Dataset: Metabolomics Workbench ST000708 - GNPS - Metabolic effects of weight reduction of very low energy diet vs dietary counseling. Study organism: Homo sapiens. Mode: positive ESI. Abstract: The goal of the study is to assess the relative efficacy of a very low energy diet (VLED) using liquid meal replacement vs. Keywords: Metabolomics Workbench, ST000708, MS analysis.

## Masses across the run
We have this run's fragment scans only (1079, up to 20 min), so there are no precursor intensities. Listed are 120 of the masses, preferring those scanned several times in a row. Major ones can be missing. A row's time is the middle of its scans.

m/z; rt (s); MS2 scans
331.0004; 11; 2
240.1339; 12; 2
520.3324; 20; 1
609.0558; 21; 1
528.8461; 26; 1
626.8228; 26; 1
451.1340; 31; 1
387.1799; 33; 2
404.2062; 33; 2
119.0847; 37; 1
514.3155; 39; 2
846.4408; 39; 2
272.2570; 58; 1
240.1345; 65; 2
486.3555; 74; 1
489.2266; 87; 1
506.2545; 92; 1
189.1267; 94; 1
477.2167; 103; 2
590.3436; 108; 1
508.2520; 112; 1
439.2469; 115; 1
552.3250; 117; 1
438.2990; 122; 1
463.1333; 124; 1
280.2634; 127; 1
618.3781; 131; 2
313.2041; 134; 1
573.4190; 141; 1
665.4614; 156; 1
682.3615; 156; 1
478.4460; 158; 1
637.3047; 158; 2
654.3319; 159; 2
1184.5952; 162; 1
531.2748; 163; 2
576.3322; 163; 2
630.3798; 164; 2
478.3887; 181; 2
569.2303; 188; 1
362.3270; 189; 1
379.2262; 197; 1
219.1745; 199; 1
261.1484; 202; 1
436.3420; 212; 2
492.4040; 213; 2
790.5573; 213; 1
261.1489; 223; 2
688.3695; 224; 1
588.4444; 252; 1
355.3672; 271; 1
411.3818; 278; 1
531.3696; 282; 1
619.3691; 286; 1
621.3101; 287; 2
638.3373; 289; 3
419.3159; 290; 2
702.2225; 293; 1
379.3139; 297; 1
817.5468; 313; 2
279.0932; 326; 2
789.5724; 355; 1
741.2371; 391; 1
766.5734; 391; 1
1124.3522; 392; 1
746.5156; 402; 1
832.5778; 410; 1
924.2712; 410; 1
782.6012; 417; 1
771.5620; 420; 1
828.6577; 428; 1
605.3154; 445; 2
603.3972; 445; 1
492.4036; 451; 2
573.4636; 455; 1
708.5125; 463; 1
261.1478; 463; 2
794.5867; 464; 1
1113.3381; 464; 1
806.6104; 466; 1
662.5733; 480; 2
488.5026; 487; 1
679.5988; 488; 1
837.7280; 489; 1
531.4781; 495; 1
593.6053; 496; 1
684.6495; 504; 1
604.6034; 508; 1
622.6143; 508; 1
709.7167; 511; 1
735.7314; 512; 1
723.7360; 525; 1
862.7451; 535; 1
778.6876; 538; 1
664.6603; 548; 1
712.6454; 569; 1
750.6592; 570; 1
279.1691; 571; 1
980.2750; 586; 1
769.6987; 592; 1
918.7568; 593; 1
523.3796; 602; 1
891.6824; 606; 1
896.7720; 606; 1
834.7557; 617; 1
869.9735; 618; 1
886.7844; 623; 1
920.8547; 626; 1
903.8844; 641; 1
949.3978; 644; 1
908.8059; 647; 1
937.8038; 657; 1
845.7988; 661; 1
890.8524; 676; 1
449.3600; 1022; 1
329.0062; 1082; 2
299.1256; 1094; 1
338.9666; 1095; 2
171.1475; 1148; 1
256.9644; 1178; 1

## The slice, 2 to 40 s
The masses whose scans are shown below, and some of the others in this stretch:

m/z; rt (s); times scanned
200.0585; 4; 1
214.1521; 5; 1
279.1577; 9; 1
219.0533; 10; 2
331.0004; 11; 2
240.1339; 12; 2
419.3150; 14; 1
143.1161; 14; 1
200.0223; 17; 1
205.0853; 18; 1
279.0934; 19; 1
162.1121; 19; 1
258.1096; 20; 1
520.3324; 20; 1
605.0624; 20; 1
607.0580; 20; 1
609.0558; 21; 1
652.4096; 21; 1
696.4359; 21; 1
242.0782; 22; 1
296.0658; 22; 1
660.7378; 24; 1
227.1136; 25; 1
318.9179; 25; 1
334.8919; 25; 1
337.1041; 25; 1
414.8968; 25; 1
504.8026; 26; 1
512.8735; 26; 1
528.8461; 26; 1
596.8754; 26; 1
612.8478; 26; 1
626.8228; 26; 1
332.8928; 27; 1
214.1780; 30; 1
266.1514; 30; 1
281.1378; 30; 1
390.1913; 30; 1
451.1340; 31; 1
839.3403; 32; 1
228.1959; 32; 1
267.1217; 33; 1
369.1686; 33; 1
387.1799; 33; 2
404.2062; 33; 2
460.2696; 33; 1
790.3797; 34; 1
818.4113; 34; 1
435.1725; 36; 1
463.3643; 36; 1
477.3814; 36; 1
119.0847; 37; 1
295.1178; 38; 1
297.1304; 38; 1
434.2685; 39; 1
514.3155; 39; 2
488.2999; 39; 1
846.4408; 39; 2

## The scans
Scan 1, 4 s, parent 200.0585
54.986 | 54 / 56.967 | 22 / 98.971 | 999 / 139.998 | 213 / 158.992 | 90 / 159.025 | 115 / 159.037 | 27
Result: Likely calcium adduct ion: CaC7H14NO3+.

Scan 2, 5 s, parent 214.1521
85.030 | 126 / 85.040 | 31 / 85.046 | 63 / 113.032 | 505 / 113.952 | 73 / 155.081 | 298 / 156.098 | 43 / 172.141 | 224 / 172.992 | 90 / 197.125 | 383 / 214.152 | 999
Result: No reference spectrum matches. Formula: undetermined. Mass differences fit NH3 to 197.125, C2H2O to 172.141.

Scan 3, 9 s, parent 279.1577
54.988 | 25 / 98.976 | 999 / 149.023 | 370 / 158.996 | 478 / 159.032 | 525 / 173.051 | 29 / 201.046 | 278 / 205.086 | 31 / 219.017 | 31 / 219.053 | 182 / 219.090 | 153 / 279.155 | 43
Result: Likely calcium adduct ion: CaC10H27N2O4+.

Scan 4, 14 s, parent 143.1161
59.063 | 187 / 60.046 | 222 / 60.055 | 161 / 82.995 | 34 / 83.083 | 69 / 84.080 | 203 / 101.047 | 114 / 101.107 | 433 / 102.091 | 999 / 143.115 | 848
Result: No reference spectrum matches. Formula: undetermined. Fragments with one fitting formula: 102.091 C5H12NO+, 101.107 C5H13N2+, 84.080 C5H10N+. Commonly read as 84.080 (lysine or pipecolate immonium), though other structures fit.

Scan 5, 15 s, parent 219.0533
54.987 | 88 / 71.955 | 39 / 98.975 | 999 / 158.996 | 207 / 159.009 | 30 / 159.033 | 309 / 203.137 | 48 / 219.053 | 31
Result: Likely metal adduct ion.

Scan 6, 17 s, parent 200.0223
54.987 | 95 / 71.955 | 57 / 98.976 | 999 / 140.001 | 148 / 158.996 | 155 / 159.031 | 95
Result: Likely calcium adduct ion: CaC6H10NO4+.

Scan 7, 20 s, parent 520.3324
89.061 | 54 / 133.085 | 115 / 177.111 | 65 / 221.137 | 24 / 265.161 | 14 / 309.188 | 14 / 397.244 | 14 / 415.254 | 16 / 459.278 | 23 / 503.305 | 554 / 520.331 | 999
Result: [M+NH4]+ of C22H46O12, probably undecaethylene glycol, OCCOCCOCCOCCOCCOCCOCCOCCOCCOCCOCCO. Likely class: Organooxygen compounds.
Structure candidates for C22H46O12 [M+NH4]+, most likely first:
undecaethylene glycol, OCCOCCOCCOCCOCCOCCOCCOCCOCCOCCOCCO (0.85)
something else (0.15)
Assigned peaks:
m/z 133.085 C6H13O3+ from *CCOCCOCCO
m/z 177.111 C8H17O4+ from *CCOCCOCCOCCO
m/z 221.137 C10H21O5+ from *CCOCCOCCOCCOCCO
m/z 459.278 C20H43O11+ from *OCCOCCOCCOCCOCCOCCOCCOCCOCCOCCO
m/z 503.305 C22H47O12+ loss of NH3
m/z 520.331 C22H50NO12+ (precursor)

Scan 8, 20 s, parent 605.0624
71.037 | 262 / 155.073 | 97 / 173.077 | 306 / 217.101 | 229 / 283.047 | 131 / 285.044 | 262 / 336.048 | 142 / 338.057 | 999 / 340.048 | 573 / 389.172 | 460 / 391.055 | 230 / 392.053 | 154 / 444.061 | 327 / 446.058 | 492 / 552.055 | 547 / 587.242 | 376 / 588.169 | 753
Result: Likely inorganic or metal-containing ion. A better scan would help confirm this.

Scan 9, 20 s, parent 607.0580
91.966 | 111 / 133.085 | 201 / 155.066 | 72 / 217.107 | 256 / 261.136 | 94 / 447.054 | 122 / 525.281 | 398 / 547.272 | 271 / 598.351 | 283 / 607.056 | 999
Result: Likely inorganic or metal-containing ion. A better scan would help confirm this.

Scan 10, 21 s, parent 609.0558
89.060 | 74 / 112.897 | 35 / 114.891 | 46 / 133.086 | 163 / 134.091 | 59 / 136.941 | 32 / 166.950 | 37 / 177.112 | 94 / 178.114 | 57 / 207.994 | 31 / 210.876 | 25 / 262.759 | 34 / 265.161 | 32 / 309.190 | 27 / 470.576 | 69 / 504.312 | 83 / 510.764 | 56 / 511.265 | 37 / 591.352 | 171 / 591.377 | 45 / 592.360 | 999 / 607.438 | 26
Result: Likely inorganic or metal-containing ion. A better scan would help confirm this.

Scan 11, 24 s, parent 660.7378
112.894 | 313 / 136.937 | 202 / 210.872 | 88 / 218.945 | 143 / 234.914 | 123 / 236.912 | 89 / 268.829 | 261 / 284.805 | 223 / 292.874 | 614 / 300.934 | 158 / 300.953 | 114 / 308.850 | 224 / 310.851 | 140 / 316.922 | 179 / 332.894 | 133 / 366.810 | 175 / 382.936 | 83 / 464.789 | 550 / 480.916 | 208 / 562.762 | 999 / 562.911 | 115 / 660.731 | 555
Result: Likely inorganic or metal-containing ion.

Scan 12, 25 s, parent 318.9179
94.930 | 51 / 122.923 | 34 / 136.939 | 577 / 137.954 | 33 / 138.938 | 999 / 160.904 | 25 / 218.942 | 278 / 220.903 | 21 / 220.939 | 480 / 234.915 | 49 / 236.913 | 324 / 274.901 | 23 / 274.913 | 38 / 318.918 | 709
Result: Likely inorganic or metal-containing ion.

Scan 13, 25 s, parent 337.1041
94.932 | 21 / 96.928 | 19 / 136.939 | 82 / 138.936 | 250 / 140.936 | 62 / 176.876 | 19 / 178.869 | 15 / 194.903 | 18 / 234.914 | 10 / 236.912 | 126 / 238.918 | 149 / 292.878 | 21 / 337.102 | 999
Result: Best ion formula, uncertain: C18H18NaO5+. Another ion of the same compound would help confirm this.

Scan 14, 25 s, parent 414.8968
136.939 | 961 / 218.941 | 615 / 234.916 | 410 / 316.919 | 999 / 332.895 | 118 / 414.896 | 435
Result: Likely inorganic or metal-containing ion.

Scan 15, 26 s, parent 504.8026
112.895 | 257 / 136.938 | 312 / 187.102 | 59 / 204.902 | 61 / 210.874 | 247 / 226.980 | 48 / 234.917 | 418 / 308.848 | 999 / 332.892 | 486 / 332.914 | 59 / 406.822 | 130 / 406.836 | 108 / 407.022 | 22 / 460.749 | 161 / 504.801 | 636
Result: Likely inorganic or metal-containing ion.

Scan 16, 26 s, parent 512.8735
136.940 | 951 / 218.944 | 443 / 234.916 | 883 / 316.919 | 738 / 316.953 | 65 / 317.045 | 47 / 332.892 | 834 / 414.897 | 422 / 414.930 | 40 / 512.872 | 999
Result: Likely inorganic or metal-containing ion.

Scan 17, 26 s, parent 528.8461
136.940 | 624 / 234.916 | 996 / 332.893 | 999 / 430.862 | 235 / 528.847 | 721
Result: Likely inorganic or metal-containing ion.

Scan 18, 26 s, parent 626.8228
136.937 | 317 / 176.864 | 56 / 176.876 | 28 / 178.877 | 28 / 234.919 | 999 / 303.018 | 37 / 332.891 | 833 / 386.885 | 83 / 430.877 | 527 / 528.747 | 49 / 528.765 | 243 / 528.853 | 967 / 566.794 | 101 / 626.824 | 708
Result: Likely inorganic or metal-containing ion.

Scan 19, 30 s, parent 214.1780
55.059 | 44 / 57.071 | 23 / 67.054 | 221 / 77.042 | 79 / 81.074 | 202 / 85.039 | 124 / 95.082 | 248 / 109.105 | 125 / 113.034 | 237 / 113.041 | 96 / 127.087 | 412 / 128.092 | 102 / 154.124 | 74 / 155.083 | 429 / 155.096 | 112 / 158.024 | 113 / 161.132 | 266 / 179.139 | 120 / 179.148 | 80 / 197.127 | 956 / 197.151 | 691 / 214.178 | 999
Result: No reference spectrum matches. Formula: undetermined. Mass differences fit NH3 to 197.151.

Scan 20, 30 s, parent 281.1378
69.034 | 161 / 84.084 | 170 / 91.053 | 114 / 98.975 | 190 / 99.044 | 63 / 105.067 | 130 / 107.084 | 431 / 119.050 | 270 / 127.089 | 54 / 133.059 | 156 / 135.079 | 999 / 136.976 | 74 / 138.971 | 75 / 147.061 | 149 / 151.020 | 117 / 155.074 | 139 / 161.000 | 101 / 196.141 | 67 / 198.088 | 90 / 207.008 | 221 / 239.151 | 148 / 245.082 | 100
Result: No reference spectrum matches. Formula: undetermined. Mass differences fit C6H10O4 to 135.079. Fragments with one fitting formula: 107.084 C8H11+, 99.044 C5H7O2+, 69.034 C4H5O+.

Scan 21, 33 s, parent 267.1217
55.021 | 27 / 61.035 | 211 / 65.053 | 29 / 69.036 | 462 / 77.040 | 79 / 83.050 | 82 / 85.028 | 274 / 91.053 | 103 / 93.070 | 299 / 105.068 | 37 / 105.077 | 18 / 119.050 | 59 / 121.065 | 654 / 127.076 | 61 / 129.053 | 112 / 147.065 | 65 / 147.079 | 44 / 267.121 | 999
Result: Best ion formula, uncertain: C14H19O5+. A better scan would help confirm this.
Assigned peaks:
m/z 83.050 C5H7O+
m/z 85.028 C4H5O2+
m/z 93.070 C7H9+
m/z 119.050 C8H7O+
m/z 121.065 C8H9O+
m/z 147.065 C6H11O4+
m/z 267.121 C14H19O5+ (precursor)

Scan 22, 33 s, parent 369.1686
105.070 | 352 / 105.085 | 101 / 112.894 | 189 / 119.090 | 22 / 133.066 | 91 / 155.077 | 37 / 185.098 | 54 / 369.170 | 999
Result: Composition C22H25O5+; not identified further. A better scan would help confirm this.

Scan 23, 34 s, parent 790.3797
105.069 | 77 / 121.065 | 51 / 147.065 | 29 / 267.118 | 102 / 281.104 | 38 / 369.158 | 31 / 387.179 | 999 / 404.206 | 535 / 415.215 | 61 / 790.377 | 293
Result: Best ion formula, uncertain: C44H56NO12+. Another ion of the same compound would help confirm this.
Assigned peaks:
m/z 121.065 C8H9O+
m/z 267.118 C21H15+
m/z 387.179 C22H27O6+
m/z 404.206 C22H30NO6+
m/z 415.215 C17H35O11+
m/z 790.377 C44H56NO12+ (precursor)

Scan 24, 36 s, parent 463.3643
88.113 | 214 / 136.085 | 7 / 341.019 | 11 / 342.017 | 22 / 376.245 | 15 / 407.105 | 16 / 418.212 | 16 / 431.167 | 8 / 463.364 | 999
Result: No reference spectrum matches. Formula candidates: C26H47N4O3+, score 0.11. Fragments with one fitting formula: 88.113 C5H14N+.

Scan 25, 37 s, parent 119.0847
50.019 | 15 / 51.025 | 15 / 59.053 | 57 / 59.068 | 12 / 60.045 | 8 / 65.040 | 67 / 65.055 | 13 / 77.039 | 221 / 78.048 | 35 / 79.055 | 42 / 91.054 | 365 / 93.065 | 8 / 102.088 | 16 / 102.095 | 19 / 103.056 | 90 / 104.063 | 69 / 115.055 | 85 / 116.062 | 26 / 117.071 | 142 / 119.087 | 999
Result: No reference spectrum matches. Formula: undetermined. Mass differences fit C2H4 to 91.054. Fragments with one fitting formula: 91.054 C7H7+, 79.055 C6H7+, 77.039 C6H5+. Commonly read as 91.054 (benzyl or tropylium), though other structures fit.

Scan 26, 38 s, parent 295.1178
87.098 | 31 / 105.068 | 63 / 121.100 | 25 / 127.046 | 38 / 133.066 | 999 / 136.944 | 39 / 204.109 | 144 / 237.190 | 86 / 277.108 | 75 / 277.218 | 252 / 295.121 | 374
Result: Best ion formula, uncertain: C15H19O6+. A better scan would help confirm this.
Assigned peaks:
m/z 133.066 C9H9O+
m/z 277.108 C15H17O5+ loss of H2O

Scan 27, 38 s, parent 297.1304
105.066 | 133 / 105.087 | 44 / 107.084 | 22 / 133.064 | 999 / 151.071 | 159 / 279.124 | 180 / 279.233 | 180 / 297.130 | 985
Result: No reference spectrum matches. Formula candidates: C11H17N6O4+, score 0.75; C10H21N2O8+, score 0.13. Top candidate: [M+H]+ of C11H16N6O4. Under C11H17N6O4+: fragment formulas: 151.071 C4H11N2O4+, 105.066 C3H9N2O2+.

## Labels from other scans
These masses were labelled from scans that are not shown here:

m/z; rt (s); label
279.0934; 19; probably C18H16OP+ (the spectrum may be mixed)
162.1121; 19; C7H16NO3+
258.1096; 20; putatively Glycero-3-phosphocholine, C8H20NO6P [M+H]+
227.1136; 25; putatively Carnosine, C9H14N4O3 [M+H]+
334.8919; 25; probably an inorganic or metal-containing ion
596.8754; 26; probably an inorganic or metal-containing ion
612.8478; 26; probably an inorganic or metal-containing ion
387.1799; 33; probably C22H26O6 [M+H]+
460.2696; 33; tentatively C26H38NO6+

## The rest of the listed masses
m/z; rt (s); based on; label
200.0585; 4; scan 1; probably a calcium adduct ion
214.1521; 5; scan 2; unknown
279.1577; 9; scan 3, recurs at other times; probably a calcium adduct ion (perhaps background, or a peak's tail)
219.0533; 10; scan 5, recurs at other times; probably a metal adduct ion (perhaps background, or a peak's tail)
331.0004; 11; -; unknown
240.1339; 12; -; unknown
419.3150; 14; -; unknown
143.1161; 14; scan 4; unknown
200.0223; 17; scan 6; probably a calcium adduct ion
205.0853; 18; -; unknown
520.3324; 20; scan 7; likely undecaethylene glycol, C22H46O12 [M+NH4]+, usually a lab contaminant
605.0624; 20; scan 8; probably an inorganic or metal-containing ion
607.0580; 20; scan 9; probably an inorganic or metal-containing ion
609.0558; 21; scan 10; probably an inorganic or metal-containing ion
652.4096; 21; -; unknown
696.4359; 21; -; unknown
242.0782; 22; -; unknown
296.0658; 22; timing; probably [M+K]+ of the molecule that gives 258.1096 (putatively Glycero-3-phosphocholine)
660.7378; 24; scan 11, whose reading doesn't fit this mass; unknown
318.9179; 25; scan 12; probably an inorganic or metal-containing ion
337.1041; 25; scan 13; tentatively C18H18NaO5+
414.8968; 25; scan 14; probably an inorganic or metal-containing ion
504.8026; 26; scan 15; probably an inorganic or metal-containing ion
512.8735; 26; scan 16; probably an inorganic or metal-containing ion
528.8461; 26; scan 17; probably an inorganic or metal-containing ion
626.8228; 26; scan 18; probably an inorganic or metal-containing ion
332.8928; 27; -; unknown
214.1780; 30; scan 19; unknown
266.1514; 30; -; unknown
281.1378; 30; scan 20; unknown
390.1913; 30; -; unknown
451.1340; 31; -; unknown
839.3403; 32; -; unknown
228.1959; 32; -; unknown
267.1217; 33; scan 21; tentatively C14H19O5+
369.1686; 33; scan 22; probably C22H25O5+
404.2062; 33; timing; probably [M+NH4]+ of the molecule that gives 387.1799 (C22H26O6)
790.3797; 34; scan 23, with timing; probably [2M+NH4]+ of the molecule that gives 387.1799 (C22H26O6)
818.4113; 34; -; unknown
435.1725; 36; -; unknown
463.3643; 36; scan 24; unknown
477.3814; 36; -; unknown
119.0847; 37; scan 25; unknown
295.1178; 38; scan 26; tentatively C15H19O6+
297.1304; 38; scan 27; unknown
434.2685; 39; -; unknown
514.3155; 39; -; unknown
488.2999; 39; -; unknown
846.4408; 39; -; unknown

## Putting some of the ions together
- At 20 s, 2 masses probably come from one molecule, putatively Glycero-3-phosphocholine (C8H20NO6P): 258.1096 [M+H]+ and 296.0658 [M+K]+.
- At 33 s, 3 masses probably come from one molecule, C22H26O6: 387.1799 [M+H]+, 404.2062 [M+NH4]+ and 790.3797 [2M+NH4]+.